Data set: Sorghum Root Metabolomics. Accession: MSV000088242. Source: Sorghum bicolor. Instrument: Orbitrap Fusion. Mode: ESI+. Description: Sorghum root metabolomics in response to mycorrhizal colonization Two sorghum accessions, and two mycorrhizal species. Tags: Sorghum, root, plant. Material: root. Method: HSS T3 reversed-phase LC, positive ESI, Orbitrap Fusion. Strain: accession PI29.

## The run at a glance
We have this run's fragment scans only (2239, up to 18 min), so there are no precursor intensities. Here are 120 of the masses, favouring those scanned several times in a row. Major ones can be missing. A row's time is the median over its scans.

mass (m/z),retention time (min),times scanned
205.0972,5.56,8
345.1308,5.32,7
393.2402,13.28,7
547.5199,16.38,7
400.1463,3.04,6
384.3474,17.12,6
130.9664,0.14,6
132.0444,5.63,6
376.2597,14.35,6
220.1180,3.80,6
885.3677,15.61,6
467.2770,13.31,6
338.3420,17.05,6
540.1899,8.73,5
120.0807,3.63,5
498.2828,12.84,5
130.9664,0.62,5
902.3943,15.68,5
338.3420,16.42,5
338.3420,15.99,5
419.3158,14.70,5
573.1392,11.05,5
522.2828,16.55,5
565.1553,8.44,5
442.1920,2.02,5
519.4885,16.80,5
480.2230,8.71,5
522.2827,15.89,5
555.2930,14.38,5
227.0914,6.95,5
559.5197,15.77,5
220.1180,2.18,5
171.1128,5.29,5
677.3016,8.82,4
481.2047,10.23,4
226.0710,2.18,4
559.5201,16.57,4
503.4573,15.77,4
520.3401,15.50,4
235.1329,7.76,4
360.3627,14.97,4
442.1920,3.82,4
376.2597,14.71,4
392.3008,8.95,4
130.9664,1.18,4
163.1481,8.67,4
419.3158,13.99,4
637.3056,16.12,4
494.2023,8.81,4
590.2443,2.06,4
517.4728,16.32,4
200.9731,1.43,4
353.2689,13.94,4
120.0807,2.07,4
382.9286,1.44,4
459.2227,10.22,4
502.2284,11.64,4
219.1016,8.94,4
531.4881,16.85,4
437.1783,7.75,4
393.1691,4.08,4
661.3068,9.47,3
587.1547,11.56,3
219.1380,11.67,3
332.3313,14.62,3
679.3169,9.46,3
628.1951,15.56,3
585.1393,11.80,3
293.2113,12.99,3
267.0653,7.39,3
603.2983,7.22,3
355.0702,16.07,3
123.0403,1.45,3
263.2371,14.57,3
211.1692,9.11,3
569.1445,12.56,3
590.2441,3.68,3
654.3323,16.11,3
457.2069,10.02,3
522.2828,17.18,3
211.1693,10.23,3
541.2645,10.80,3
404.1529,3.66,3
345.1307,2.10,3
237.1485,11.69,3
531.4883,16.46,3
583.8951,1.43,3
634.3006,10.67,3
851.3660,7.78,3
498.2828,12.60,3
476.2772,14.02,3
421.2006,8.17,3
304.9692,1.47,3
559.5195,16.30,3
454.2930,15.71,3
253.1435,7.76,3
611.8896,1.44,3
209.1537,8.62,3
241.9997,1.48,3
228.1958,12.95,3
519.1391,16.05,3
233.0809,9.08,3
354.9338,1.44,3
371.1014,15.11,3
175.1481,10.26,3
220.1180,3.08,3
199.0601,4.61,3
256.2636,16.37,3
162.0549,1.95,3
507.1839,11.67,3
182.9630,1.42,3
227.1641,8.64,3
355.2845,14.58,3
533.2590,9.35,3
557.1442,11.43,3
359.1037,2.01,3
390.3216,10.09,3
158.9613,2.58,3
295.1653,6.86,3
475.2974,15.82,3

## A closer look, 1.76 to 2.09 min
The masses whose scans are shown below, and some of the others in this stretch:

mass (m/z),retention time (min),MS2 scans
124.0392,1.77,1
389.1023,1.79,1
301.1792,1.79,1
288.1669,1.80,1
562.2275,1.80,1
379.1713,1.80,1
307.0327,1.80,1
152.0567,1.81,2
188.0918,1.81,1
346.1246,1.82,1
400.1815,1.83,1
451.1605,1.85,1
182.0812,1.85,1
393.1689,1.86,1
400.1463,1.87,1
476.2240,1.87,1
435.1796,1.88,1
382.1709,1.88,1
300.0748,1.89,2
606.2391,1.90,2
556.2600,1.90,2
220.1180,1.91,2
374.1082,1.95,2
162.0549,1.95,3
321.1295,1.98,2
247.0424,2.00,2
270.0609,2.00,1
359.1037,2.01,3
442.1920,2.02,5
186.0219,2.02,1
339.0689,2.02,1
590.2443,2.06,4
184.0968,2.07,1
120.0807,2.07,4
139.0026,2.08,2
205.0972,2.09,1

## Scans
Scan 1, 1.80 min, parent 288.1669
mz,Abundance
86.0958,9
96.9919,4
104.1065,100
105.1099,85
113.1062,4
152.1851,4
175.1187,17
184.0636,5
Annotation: By mass alone: 104.1065 C5H14NO+, 86.0958 C5H12N+.

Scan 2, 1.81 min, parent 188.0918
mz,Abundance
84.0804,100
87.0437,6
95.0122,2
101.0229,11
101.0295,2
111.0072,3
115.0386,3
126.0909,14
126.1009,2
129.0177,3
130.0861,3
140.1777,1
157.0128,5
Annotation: The ion is C8H14NO4+. Confidence 0.98.
Peaks:
- m/z 126.0909 C7H12NO+ loss of CH2O3
- m/z 101.0229 C4H5O3+ loss of C4H9NO
- m/z 87.0437 C4H7O2+
- m/z 84.0804 C5H10N+

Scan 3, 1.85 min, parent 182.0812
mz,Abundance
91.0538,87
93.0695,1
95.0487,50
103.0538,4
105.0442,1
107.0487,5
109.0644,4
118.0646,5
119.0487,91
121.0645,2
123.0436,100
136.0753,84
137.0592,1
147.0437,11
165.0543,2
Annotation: Neutral formula C9H11NO3 ([M+H]+); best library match Tyrosine, SMILES NC(Cc1ccc(O)cc1)C(=O)O.
Peaks:
- m/z 147.0437 C9H7O2+ loss of H2O + NH3
- m/z 136.0753 C8H10NO+ tyrosine immonium
- m/z 123.0436 C7H7O2+ loss of C2H5NO
- m/z 119.0487 C8H7O+ loss of CH5NO2
- m/z 118.0646 C8H8N+ loss of CH2O2 + H2O
- m/z 103.0538 C8H7+ loss of CH5NO3
- m/z 95.0487 C6H7O+ (*c1ccc(O)cc1)
- m/z 91.0538 C7H7+ benzyl/tropylium

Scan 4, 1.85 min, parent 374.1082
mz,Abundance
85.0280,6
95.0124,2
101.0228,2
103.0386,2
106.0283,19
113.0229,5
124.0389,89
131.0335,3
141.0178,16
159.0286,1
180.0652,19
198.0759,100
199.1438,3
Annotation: The ion is C15H20NO10+. Confidence 1.00.
Peaks:
- m/z 198.0759 C9H12NO4+
- m/z 180.0652 C9H10NO3+
- m/z 141.0178 C6H5O4+
- m/z 124.0389 C6H6NO2+
- m/z 113.0229 C5H5O3+
- m/z 106.0283 C6H4NO+
- m/z 85.0280 C4H5O2+

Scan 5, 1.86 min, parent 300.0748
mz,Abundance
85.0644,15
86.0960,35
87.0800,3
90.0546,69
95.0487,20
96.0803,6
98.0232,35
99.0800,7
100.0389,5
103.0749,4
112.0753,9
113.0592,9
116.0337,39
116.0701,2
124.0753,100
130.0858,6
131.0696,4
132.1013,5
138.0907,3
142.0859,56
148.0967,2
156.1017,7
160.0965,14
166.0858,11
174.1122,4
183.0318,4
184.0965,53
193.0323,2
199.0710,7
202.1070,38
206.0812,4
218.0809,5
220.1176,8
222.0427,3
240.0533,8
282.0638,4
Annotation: Likely formula C9H17NO8S ([M+H]+, ion C9H18NO8S+). Confidence 0.99.
Peaks:
- m/z 282.0638 C9H16NO7S+ loss of H2O
- m/z 240.0533 C7H14NO6S+ loss of C2H4O2
- m/z 220.1176 C9H18NO5+ loss of SO3
- m/z 202.1070 C9H16NO4+ loss of H2O4S
- m/z 160.0965 C7H14NO3+
- m/z 156.1017 C8H14NO2+
- m/z 142.0859 C7H12NO2+
- m/z 132.1013 C6H14NO2+
- m/z 131.0696 C6H11O3+
- m/z 130.0858 C6H12NO2+
- m/z 124.0753 C7H10NO+
- m/z 116.0337 C4H6NO3+
- m/z 113.0592 C6H9O2+
- m/z 112.0753 C6H10NO+
- m/z 100.0389 C4H6NO2+
- m/z 99.0800 C6H11O+
- m/z 98.0232 C4H4NO2+
- m/z 96.0803 C6H10N+
- m/z 95.0487 C6H7O+
- m/z 90.0546 C3H8NO2+
- m/z 86.0960 C5H12N+
- m/z 85.0644 C5H9O+
Structure candidates for C9H17NO8S [M+H]+, most likely first:
- 14% CC(C)(COS(=O)(=O)O)C(O)C(=O)NCCC(=O)O (in silico)
- 4% CC(C)(CO)C(OS(=O)(=O)O)C(=O)NCCC(=O)O (in silico)
- 3% CC(C)(CO)C(O)C(=O)NCCC(=O)OS(=O)(=O)O
- 79% other

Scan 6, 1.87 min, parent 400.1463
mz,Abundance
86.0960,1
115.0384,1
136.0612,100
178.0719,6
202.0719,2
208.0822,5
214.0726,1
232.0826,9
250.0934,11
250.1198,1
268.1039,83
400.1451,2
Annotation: Likely formula C15H21N5O8 ([M+H]+, ion C15H22N5O8+). Confidence 0.99.
Peaks:
- m/z 400.1451 precursor
- m/z 268.1039 C10H14N5O4+
- m/z 250.0934 C10H12N5O3+
- m/z 232.0826 C10H10N5O2+
- m/z 208.0822 C8H10N5O2+
- m/z 178.0719 C7H8N5O+
- m/z 136.0612 C5H6N5+
Structure candidates for C15H21N5O8 [M+H]+, most likely first:
- 8% OCC1OC(Nc2ncnc3c2ncn3C2OC(CO)C(O)C2O)C(O)C1O
- 4% Nc1ncnc2c1ncn2C1OC(COC2OC(CO)C(O)C2O)C(O)C1O
- 88% other

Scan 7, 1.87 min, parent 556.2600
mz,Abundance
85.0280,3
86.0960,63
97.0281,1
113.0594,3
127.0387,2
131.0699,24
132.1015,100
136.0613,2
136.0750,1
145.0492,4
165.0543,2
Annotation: Tentative composition C23H42NO14+. Confidence 0.81.
Peaks:
- m/z 145.0492 C6H9O4+
- m/z 132.1015 C6H14NO2+
- m/z 131.0699 C6H11O3+
- m/z 86.0960 C5H12N+

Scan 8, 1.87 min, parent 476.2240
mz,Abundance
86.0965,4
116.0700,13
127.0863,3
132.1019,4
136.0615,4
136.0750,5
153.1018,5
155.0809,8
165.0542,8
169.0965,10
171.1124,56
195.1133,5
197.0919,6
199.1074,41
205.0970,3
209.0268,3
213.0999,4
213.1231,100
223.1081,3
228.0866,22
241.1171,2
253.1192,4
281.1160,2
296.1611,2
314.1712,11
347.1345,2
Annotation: Likely formula C20H33N3O10 ([M+H]+, ion C20H34N3O10+). Confidence 0.98.
Peaks:
- m/z 314.1712 C16H26O6+•
- m/z 228.0866 C10H14NO5+
- m/z 213.1231 C10H17N2O3+
- m/z 199.1074 C9H15N2O3+
- m/z 197.0919 C9H13N2O3+
- m/z 171.1124 C8H15N2O2+
- m/z 169.0965 C8H13N2O2+
- m/z 165.0542 C9H9O3+
- m/z 155.0809 C7H11N2O2+
- m/z 153.1018 C8H13N2O+
- m/z 136.0750 C8H10NO+
- m/z 116.0700 C5H10NO2+
Structure candidates for C20H33N3O10 [M+H]+, most likely first:
- 16% CC(OC1OC(CO)C(O)C(O)C1O)C(N)C(=O)N1CCCC1C(=O)N1CCCC1C(=O)O (in silico)
- 84% other

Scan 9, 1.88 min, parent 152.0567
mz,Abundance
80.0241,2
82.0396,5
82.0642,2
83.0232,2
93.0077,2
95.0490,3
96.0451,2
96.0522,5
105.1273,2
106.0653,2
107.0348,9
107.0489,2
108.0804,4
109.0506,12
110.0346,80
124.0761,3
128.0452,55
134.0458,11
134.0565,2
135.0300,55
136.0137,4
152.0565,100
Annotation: [M+H]+ of guanine (C5H5N5O); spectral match. Nc1nc(=O)c2[nH]cnc2[nH]1.
Peaks:
- m/z 152.0565 precursor
- m/z 135.0300 C5H3N4O+ loss of NH3
- m/z 134.0458 C5H4N5+ loss of H2O
- m/z 110.0346 C4H4N3O+ loss of CH2N2
- m/z 109.0506 C4H5N4+ loss of HNCO

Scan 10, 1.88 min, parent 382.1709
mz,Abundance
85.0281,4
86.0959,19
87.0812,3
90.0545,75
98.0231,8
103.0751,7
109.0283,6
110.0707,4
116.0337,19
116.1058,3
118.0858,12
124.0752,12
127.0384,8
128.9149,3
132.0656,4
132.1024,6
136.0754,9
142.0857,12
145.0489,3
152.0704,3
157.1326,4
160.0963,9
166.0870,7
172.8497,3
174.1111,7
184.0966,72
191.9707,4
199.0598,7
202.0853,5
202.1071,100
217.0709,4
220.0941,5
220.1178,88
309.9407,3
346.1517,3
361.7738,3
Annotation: The ion is C15H28NO10+. Confidence 1.00. Class: Fatty Acyls.
Peaks:
- m/z 220.1178 C9H18NO5+
- m/z 202.1071 C9H16NO4+
- m/z 202.0853 C12H12NO2+
- m/z 199.0598 C9H11O5+
- m/z 184.0966 C9H14NO3+
- m/z 174.1111 C8H16NO3+
- m/z 160.0963 C7H14NO3+
- m/z 142.0857 C7H12NO2+
- m/z 136.0754 C8H10NO+
- m/z 132.1024 C6H14NO2+
- m/z 127.0384 C6H7O3+
- m/z 124.0752 C7H10NO+
- m/z 118.0858 C5H12NO2+
- m/z 116.0337 C4H6NO3+
- m/z 109.0283 C6H5O2+
- m/z 103.0751 C5H11O2+
- m/z 98.0231 C4H4NO2+
- m/z 90.0545 C3H8NO2+
- m/z 86.0959 C5H12N+
- m/z 85.0281 C4H5O2+

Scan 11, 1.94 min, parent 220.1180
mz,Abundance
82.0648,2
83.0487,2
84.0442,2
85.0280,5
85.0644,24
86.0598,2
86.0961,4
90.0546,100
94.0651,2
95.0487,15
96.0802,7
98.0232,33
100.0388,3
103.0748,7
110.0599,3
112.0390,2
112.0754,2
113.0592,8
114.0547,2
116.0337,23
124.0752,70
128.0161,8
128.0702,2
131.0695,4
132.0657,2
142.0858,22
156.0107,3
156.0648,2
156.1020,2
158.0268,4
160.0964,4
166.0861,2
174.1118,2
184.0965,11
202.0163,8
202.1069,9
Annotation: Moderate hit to pantothenic acid, C(O)(C(=O)NCCC(=O)O)C(C)(C)CO; C9H17NO5 as [M+H]+. The formula is firmer than the structure.
Peaks:
- m/z 202.1069 C9H16NO4+ loss of H2O
- m/z 184.0965 C9H14NO3+ loss of 2 H2O
- m/z 142.0858 C7H12NO2+ loss of C2H6O3
- m/z 124.0752 C7H10NO+
- m/z 116.0337 C4H6NO3+
- m/z 98.0232 C4H4NO2+
- m/z 95.0487 C6H7O+
- m/z 90.0546 C3H8NO2+
- m/z 85.0644 C5H9O+

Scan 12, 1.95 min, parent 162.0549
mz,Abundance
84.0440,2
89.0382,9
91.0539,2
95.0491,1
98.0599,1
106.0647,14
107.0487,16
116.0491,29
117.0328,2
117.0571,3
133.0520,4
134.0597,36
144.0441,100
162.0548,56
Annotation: Likely formula C9H7NO2 ([M+H]+, ion C9H8NO2+). Confidence 0.95.
Peaks:
- m/z 162.0548 precursor
- m/z 144.0441 C9H6NO+ loss of H2O
- m/z 134.0597 C8H8NO+ loss of CO
- m/z 116.0491 C8H6N+ loss of CH2O2
- m/z 107.0487 C7H7O+ loss of C2HNO
- m/z 106.0647 C7H8N+ loss of C2O2
- m/z 89.0382 C7H5+ loss of C2H3NO2
Structure candidates for C9H7NO2 [M+H]+, most likely first:
- 6% Quinoline-4,8-diol, Oc1ccnc2c(O)cccc12
- 5% quinoline-2,6-diol, Oc1ccc2nc(O)ccc2c1
- 4% 1,5-isoquinolinediol, O=c1[nH]ccc2c(O)cccc12
- 4% 4,6-Dihydroxyquinoline, O=c1cc[nH]c2ccc(O)cc12
- 81% other

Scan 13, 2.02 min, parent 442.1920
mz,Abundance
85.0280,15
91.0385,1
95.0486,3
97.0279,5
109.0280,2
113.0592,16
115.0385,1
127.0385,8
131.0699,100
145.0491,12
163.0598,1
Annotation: Likely formula C17H28O12 ([M+NH4]+, ion C17H32NO12+). Confidence 0.99.
Peaks:
- m/z 145.0491 C6H9O4+
- m/z 131.0699 C6H11O3+
- m/z 127.0385 C6H7O3+
- m/z 113.0592 C6H9O2+
- m/z 97.0279 C5H5O2+
- m/z 85.0280 C4H5O2+

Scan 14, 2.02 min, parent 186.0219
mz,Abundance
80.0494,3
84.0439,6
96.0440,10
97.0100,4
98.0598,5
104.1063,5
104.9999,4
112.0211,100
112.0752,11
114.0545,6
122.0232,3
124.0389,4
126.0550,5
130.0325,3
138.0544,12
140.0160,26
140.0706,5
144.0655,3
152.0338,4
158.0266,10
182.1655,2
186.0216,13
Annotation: The ion is C7H8NO3S+. Confidence 1.00.
Peaks:
- m/z 186.0216 precursor
- m/z 158.0266 C6H8NO2S+ loss of CO
- m/z 140.0160 C6H6NOS+ loss of CH2O2
- m/z 138.0544 C7H8NO2+ loss of OS
- m/z 126.0550 C6H8NO2+ loss of COS
- m/z 124.0389 C6H6NO2+ loss of CH2OS
- m/z 114.0545 C5H8NO2+ loss of C2OS
- m/z 112.0211 C5H6NS+ loss of C2H2O3
- m/z 104.9999 C3H5O2S+ loss of C4H3NO
- m/z 98.0598 C5H8NO+ loss of C2O2S
- m/z 96.0440 C5H6NO+ loss of C2H2O2S
- m/z 84.0439 C4H6NO+
Structure candidates, most likely first:
- 16% O=C(O)CCC(=O)NC(CS)C(=O)O as [M+H-2H2O]+ (in silico)
- 4% 2-(2,5-dioxopyrrolidin-1-yl)-3-sulfanylpropanoic acid, O=C(O)C(CS)N1C(=O)CCC1=O as [M+H-H2O]+
- 80% other

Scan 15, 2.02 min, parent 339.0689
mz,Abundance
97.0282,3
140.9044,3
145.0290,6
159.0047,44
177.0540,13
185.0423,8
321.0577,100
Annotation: Likely formula C13H16O9 ([M+Na]+, ion C13H16NaO9+). Confidence 0.99.
Peaks:
- m/z 321.0577 C13H14NaO8+ loss of H2O
- m/z 185.0423 C6H10NaO5+
- m/z 177.0540 C10H9O3+
- m/z 159.0047 C7H4NaO3+

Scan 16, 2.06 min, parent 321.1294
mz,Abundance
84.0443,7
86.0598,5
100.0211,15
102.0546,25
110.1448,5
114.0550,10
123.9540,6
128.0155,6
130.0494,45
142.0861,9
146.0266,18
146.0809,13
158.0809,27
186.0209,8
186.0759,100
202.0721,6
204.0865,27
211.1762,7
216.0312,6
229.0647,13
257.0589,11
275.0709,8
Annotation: Likely formula C12H20N2O8 ([M+H]+, ion C12H21N2O8+). Confidence 0.94. Class: Carboxylic acids and derivatives.
Peaks:
- m/z 204.0865 C8H14NO5+
- m/z 186.0759 C8H12NO4+
- m/z 158.0809 C7H12NO3+
- m/z 146.0809 C6H12NO3+
- m/z 142.0861 C7H12NO2+
- m/z 130.0494 C5H8NO3+
- m/z 114.0550 C5H8NO2+
- m/z 102.0546 C4H8NO2+
- m/z 86.0598 C4H8NO+
- m/z 84.0443 C4H6NO+
Structure candidates for C12H20N2O8 [M+H]+, most likely first:
- 14% 3-epi-3-hydroxy-2'-deoxymugineic acid, O=C(O)C(O)CCNC(CCN1CC(O)C1C(=O)O)C(=O)O
- 86% other

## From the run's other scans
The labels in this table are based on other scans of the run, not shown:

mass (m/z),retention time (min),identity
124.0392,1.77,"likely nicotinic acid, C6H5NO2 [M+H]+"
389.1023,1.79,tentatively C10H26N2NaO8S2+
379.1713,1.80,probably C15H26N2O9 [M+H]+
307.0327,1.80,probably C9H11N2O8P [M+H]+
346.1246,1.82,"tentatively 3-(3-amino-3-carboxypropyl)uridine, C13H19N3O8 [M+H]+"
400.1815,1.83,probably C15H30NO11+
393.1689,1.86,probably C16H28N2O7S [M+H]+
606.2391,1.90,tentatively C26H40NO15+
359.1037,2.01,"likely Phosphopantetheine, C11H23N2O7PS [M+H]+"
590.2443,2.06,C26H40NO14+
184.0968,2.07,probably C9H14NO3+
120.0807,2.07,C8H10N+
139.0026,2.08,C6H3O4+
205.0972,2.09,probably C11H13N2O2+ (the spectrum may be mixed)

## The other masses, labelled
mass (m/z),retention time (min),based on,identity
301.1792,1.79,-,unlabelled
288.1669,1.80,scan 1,unlabelled
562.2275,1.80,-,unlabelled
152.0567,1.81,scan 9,"putatively guanine, C5H5N5O [M+H]+"
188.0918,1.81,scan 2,C8H14NO4+
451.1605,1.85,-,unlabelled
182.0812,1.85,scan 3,"putatively Tyrosine, C9H11NO3 [M+H]+"
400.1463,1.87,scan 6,probably C15H21N5O8 [M+H]+
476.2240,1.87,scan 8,probably C20H33N3O10 [M+H]+
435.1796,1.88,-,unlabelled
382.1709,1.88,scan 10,C15H28NO10+
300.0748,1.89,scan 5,probably C9H17NO8S [M+H]+
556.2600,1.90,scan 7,tentatively C23H42NO14+
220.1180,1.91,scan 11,"tentatively pantothenic acid or an isomer, C9H17NO5 [M+H]+"
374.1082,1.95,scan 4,C15H20NO10+
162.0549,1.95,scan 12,probably C9H7NO2 [M+H]+
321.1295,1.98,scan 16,probably C12H20N2O8 [M+H]+
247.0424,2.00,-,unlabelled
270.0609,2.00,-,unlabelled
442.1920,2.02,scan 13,probably C17H28O12 [M+NH4]+
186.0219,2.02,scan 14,C7H8NO3S+
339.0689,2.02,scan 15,probably C13H16O9 [M+Na]+